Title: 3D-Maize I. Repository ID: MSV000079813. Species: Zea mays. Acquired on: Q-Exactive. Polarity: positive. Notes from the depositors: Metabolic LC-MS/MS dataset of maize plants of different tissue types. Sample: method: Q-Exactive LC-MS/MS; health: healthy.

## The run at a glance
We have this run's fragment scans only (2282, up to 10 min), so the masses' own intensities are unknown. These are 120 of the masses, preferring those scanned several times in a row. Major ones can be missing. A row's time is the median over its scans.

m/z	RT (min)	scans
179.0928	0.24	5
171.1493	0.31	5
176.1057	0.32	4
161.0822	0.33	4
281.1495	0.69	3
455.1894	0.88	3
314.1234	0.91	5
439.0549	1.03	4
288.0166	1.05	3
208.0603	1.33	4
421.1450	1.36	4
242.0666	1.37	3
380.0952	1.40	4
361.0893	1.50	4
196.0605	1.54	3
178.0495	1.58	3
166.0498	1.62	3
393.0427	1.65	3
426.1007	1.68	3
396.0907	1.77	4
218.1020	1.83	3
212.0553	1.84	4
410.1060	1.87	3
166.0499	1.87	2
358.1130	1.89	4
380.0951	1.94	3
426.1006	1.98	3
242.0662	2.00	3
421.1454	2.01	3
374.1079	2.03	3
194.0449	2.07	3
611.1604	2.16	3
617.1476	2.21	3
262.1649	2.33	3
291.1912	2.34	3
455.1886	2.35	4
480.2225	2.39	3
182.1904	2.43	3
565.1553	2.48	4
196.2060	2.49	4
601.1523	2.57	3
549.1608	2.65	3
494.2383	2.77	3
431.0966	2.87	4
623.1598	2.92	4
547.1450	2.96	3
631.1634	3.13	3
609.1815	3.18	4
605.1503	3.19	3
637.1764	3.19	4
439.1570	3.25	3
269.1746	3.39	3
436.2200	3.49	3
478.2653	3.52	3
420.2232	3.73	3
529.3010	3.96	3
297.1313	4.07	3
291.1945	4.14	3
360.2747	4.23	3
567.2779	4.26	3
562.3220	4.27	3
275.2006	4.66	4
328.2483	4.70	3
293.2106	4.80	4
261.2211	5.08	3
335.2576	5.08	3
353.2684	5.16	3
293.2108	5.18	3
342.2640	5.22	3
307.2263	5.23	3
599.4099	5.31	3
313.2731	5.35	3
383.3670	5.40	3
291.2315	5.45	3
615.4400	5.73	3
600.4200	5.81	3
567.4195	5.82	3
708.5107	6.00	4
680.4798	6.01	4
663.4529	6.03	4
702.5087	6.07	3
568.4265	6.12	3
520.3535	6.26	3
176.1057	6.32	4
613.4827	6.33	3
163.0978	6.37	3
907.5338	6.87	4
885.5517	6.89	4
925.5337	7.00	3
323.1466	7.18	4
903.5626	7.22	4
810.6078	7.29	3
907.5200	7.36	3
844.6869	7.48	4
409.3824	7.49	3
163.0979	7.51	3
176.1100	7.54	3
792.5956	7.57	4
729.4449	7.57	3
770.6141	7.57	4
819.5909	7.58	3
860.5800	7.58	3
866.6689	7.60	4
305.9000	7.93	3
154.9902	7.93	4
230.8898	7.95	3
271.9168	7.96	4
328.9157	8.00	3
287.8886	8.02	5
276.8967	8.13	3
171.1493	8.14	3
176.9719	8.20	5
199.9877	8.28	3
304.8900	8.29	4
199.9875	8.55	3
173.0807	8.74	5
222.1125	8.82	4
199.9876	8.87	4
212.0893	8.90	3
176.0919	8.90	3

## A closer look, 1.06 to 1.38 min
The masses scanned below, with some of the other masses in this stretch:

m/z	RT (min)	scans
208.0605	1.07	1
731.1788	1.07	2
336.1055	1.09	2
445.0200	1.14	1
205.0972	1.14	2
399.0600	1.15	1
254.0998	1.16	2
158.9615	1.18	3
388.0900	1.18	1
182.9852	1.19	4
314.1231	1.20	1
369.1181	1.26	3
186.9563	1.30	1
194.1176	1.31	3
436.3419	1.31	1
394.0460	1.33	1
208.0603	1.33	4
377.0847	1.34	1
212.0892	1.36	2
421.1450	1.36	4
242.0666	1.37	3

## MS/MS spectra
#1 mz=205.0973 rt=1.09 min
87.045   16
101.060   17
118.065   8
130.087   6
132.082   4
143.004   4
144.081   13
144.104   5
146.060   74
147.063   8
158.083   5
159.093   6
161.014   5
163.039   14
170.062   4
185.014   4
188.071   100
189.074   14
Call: Likely Tryptophan, NC(Cc1c[nH]c2ccccc12)C(=O)O (C11H12N2O2, [M+H]+). (p = 0.82). Likely class: Indoles and derivatives.
Annotated peaks: 101.060 C5H9O2+ | 118.065 C8H8N+ (C3H5NO2 lost) | 144.081 C10H10N+ (CH3NO2 lost) | 146.060 C9H8NO+ (C2H5NO lost) | 159.093 C10H11N2+ tryptophan immonium | 188.071 C11H10NO2+ (NH3 lost)
Chance of each structure for C11H12N2O2 [M+H]+: Tryptophan, NC(Cc1c[nH]c2ccccc12)C(=O)O, p=0.82 | not listed, p=0.18

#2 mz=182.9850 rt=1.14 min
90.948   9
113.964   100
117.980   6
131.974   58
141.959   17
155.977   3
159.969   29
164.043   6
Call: Reads as inorganic or metal-containing ion. (p = 0.80)

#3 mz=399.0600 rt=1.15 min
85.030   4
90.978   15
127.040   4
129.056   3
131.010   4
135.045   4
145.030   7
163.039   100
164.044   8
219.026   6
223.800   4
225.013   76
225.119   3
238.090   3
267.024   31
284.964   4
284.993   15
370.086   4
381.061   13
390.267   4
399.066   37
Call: Tentative formulas, best first: C19H15ClF3O4+, score 0.22. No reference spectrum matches.

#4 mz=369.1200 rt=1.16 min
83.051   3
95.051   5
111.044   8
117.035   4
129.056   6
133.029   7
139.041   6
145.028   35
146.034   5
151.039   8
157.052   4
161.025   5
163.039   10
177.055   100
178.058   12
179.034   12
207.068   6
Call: Likely formula C17H20O9 ([M+H]+, ion C17H21O9+). (p = 0.95).
Annotated peaks: 111.044 C6H7O2+ | 133.029 C8H5O2+ | 145.028 C9H5O2+ | 151.039 C8H7O3+ | 163.039 C9H7O3+ | 177.055 C10H9O3+ | 179.034 C9H7O4+
Chance of each structure for C17H20O9 [M+H]+: 4-Feruloylquinic acid, COc1cc(C=CC(=O)OC2C(O)CC(O)(C(=O)O)CC2O)ccc1O, p=0.09 | 3-O-Feruloylquinic acid, COc1cc(C=CC(=O)OC2CC(O)(C(=O)O)CC(O)C2O)ccc1O, p=0.08 | COc1ccc(C=CC(=O)OC2C(O)CC(O)(C(=O)O)CC2O)cc1O, p=0.03 | not listed, p=0.80

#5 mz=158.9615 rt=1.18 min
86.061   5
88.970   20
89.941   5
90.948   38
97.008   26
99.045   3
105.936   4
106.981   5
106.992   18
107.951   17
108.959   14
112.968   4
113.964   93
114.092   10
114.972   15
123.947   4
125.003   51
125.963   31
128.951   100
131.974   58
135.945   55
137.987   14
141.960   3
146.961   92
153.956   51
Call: Reads as salt cluster ion. (p = 0.80)

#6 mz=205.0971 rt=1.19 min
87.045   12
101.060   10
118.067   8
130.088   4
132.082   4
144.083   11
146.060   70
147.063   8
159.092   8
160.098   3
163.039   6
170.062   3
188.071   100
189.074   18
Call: Likely Tryptophan, NC(Cc1c[nH]c2ccccc12)C(=O)O (C11H12N2O2, [M+H]+). (p = 0.82). Likely class: Indoles and derivatives. A better scan would help confirm this.
Annotated peaks: 87.045 C4H7O2+ | 101.060 C5H9O2+ | 146.060 C9H8NO+ (C2H5NO lost) | 159.092 C10H11N2+ tryptophan immonium | 188.071 C11H10NO2+ (NH3 lost)
Chance of each structure for C11H12N2O2 [M+H]+: Tryptophan, NC(Cc1c[nH]c2ccccc12)C(=O)O, p=0.82 | not listed, p=0.18

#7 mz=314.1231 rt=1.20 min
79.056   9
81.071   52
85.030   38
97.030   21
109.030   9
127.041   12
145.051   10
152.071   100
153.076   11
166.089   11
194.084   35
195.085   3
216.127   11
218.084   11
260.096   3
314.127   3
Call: Tentative composition C14H20NO7+. This ion alone may not settle the call.

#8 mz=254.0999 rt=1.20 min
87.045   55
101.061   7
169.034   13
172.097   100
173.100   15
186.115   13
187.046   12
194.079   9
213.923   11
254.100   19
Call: [M+Na]+ of C10H17NO5; best candidate, uncertain: 2-[acetyl(2-acetyloxyethyl)amino]ethyl acetate, CC(=O)OCCN(CCOC(C)=O)C(C)=O. (p = 0.62).
Annotated peaks: 87.045 C4H7O2+ | 172.097 C8H14NO3+ (C2H3NaO2 lost) | 194.079 C8H13NNaO3+ (C2H4O2 lost) | 254.100 C10H17NNaO5+ precursor
Chance of each structure for C10H17NO5 [M+Na]+: 2-[acetyl(2-acetyloxyethyl)amino]ethyl acetate, CC(=O)OCCN(CCOC(C)=O)C(C)=O, p=0.62 | not listed, p=0.38

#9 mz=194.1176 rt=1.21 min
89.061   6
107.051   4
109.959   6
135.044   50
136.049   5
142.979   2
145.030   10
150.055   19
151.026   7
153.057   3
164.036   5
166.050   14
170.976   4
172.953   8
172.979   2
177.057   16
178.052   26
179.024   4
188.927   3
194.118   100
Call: Tentative composition C11H16NO2+.

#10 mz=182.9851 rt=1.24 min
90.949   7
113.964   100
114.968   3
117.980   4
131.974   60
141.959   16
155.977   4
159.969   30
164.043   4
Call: Reads as inorganic or metal-containing ion. (p = 0.80)

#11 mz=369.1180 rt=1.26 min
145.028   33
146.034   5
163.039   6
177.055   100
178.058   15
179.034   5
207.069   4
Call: [M+H]+ of C17H20O9; best candidate, uncertain: 3-O-Feruloylquinic acid, COc1cc(C=CC(=O)OC2CC(O)(C(=O)O)CC(O)C2O)ccc1O. (p = 0.68). Likely class: Organooxygen compounds.
Annotated peaks: 145.028 C9H5O2+ | 163.039 C9H7O3+ | 177.055 C10H9O3+ | 179.034 C9H7O4+
Chance of each structure for C17H20O9 [M+H]+: 3-O-Feruloylquinic acid, COc1cc(C=CC(=O)OC2CC(O)(C(=O)O)CC(O)C2O)ccc1O, p=0.68 | COc1ccc(C=CC(=O)OC2CC(O)(C(=O)O)CC(O)C2O)cc1O, p=0.08 | 4-Feruloylquinic acid, COc1cc(C=CC(=O)OC2C(O)CC(O)(C(=O)O)CC2O)ccc1O, p=0.04 | not listed, p=0.20

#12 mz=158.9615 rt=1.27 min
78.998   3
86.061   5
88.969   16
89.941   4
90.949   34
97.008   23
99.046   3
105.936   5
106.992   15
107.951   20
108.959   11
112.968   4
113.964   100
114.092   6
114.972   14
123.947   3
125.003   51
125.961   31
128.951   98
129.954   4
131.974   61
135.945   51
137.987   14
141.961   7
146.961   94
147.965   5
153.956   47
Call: Reads as salt cluster ion. (p = 0.80)

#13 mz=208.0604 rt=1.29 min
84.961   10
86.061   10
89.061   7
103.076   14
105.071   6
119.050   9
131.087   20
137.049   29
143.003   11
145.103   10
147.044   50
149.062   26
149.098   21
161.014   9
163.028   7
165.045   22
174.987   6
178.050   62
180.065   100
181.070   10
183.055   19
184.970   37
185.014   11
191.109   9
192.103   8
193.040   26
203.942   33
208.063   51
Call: Mass differences fit CO to 180.065, CH2O to 178.050. Tentative formulas, best first: C10H10NO4+, score 0.39. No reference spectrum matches.

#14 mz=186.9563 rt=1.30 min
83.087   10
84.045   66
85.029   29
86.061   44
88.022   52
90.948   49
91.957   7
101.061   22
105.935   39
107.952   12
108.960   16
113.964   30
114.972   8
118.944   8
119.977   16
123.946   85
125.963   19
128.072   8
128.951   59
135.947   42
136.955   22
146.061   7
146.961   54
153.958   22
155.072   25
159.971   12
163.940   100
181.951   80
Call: Reads as inorganic or metal-containing ion. (p = 0.80)

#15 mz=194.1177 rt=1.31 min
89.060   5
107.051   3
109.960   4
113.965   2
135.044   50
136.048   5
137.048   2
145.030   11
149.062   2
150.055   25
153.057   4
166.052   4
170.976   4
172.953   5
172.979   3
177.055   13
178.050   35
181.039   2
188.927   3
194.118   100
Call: Tentative composition C11H16NO2+. (p = 0.52).
Annotated peaks: 135.044 C8H7O2+ (C3H9N lost) | 150.055 C8H8NO2+ (C3H8 lost) | 194.118 C11H16NO2+ precursor

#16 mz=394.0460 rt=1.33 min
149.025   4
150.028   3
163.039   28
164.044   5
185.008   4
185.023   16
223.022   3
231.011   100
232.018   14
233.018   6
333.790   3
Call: Likely formula C15H14O11 ([M+Na]+, ion C15H14NaO11+). What was isolated is the M+1 isotope of that ion. (p = 0.71)

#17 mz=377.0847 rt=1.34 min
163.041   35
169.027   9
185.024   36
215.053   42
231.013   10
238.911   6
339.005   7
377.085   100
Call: [M+Na]+ of C16H18O9; best candidate, uncertain: Chlorogenic Acid, O=C(C=Cc1ccc(O)c(O)c1)OC1CC(O)(C(=O)O)CC(O)C1O. A better scan would help confirm this. (p = 0.50).
Annotated peaks: 215.053 C7H12NaO6+ | 377.085 C16H18NaO9+ precursor
Chance of each structure for C16H18O9 [M+Na]+: Chlorogenic Acid, O=C(C=Cc1ccc(O)c(O)c1)OC1CC(O)(C(=O)O)CC(O)C1O, p=0.50 | Cryptochlorogenic acid, O=C(C=Cc1ccc(O)c(O)c1)OC1C(O)CC(O)(C(=O)O)CC1O, p=0.12 | 1-Caffeoylquinic acid, O=C(C=Cc1ccc(O)c(O)c1)OC1(C(=O)O)CC(O)C(O)C(O)C1, p=0.05 | O=C(C=Cc1ccc(O)c(O)c1)OC1CC(O)C(C(=O)O)C(O)C1O, p=0.04 | O=C(C=Cc1cccc(O)c1O)OC1C(O)CC(O)(C(=O)O)CC1O, p=0.04 | not listed, p=0.25

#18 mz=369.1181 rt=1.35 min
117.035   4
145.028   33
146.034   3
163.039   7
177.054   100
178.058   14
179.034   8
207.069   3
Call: [M+H]+ of C17H20O9; best candidate, uncertain: 3-O-Feruloylquinic acid, COc1cc(C=CC(=O)OC2CC(O)(C(=O)O)CC(O)C2O)ccc1O. (p = 0.68). Likely class: Organooxygen compounds.
Annotated peaks: 145.028 C9H5O2+ | 163.039 C9H7O3+ | 177.054 C10H9O3+ | 179.034 C9H7O4+
Chance of each structure for C17H20O9 [M+H]+: 3-O-Feruloylquinic acid, COc1cc(C=CC(=O)OC2CC(O)(C(=O)O)CC(O)C2O)ccc1O, p=0.68 | COc1ccc(C=CC(=O)OC2CC(O)(C(=O)O)CC(O)C2O)cc1O, p=0.08 | 4-Feruloylquinic acid, COc1cc(C=CC(=O)OC2C(O)CC(O)(C(=O)O)CC2O)ccc1O, p=0.04 | not listed, p=0.20

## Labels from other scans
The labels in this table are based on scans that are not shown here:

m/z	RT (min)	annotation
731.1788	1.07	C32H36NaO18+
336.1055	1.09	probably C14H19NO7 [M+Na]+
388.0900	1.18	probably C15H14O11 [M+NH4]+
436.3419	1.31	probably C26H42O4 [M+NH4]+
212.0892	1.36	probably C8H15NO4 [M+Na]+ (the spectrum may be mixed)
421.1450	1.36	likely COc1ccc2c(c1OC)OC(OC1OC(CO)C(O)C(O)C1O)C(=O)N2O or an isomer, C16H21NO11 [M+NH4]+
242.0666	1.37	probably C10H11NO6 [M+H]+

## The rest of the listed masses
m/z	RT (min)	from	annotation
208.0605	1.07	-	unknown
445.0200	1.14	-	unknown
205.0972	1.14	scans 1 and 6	likely Tryptophan, C11H12N2O2 [M+H]+
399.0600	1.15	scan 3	unknown
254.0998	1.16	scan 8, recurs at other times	tentatively 2-[acetyl(2-acetyloxyethyl)amino]ethyl acetate, C10H17NO5 [M+Na]+, usually a lab contaminant (perhaps background, or a peak's tail)
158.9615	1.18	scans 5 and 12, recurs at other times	probably a salt cluster ion (perhaps background, or a peak's tail)
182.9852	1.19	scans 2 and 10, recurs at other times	probably an inorganic or metal-containing ion (perhaps background, or a peak's tail)
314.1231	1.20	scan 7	tentatively C14H20NO7+
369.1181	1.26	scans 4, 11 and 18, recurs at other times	tentatively 3-O-Feruloylquinic acid, C17H20O9 [M+H]+ (perhaps background, or a peak's tail)
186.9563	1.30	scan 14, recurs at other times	probably an inorganic or metal-containing ion (perhaps background, or a peak's tail)
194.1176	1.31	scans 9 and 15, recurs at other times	tentatively C11H16NO2+ (perhaps background, or a peak's tail)
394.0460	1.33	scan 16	perhaps an isotope peak of C15H14NaO11+
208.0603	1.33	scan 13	unknown
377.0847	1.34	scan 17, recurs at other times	tentatively Chlorogenic Acid, C16H18O9 [M+Na]+ (perhaps background, or a peak's tail)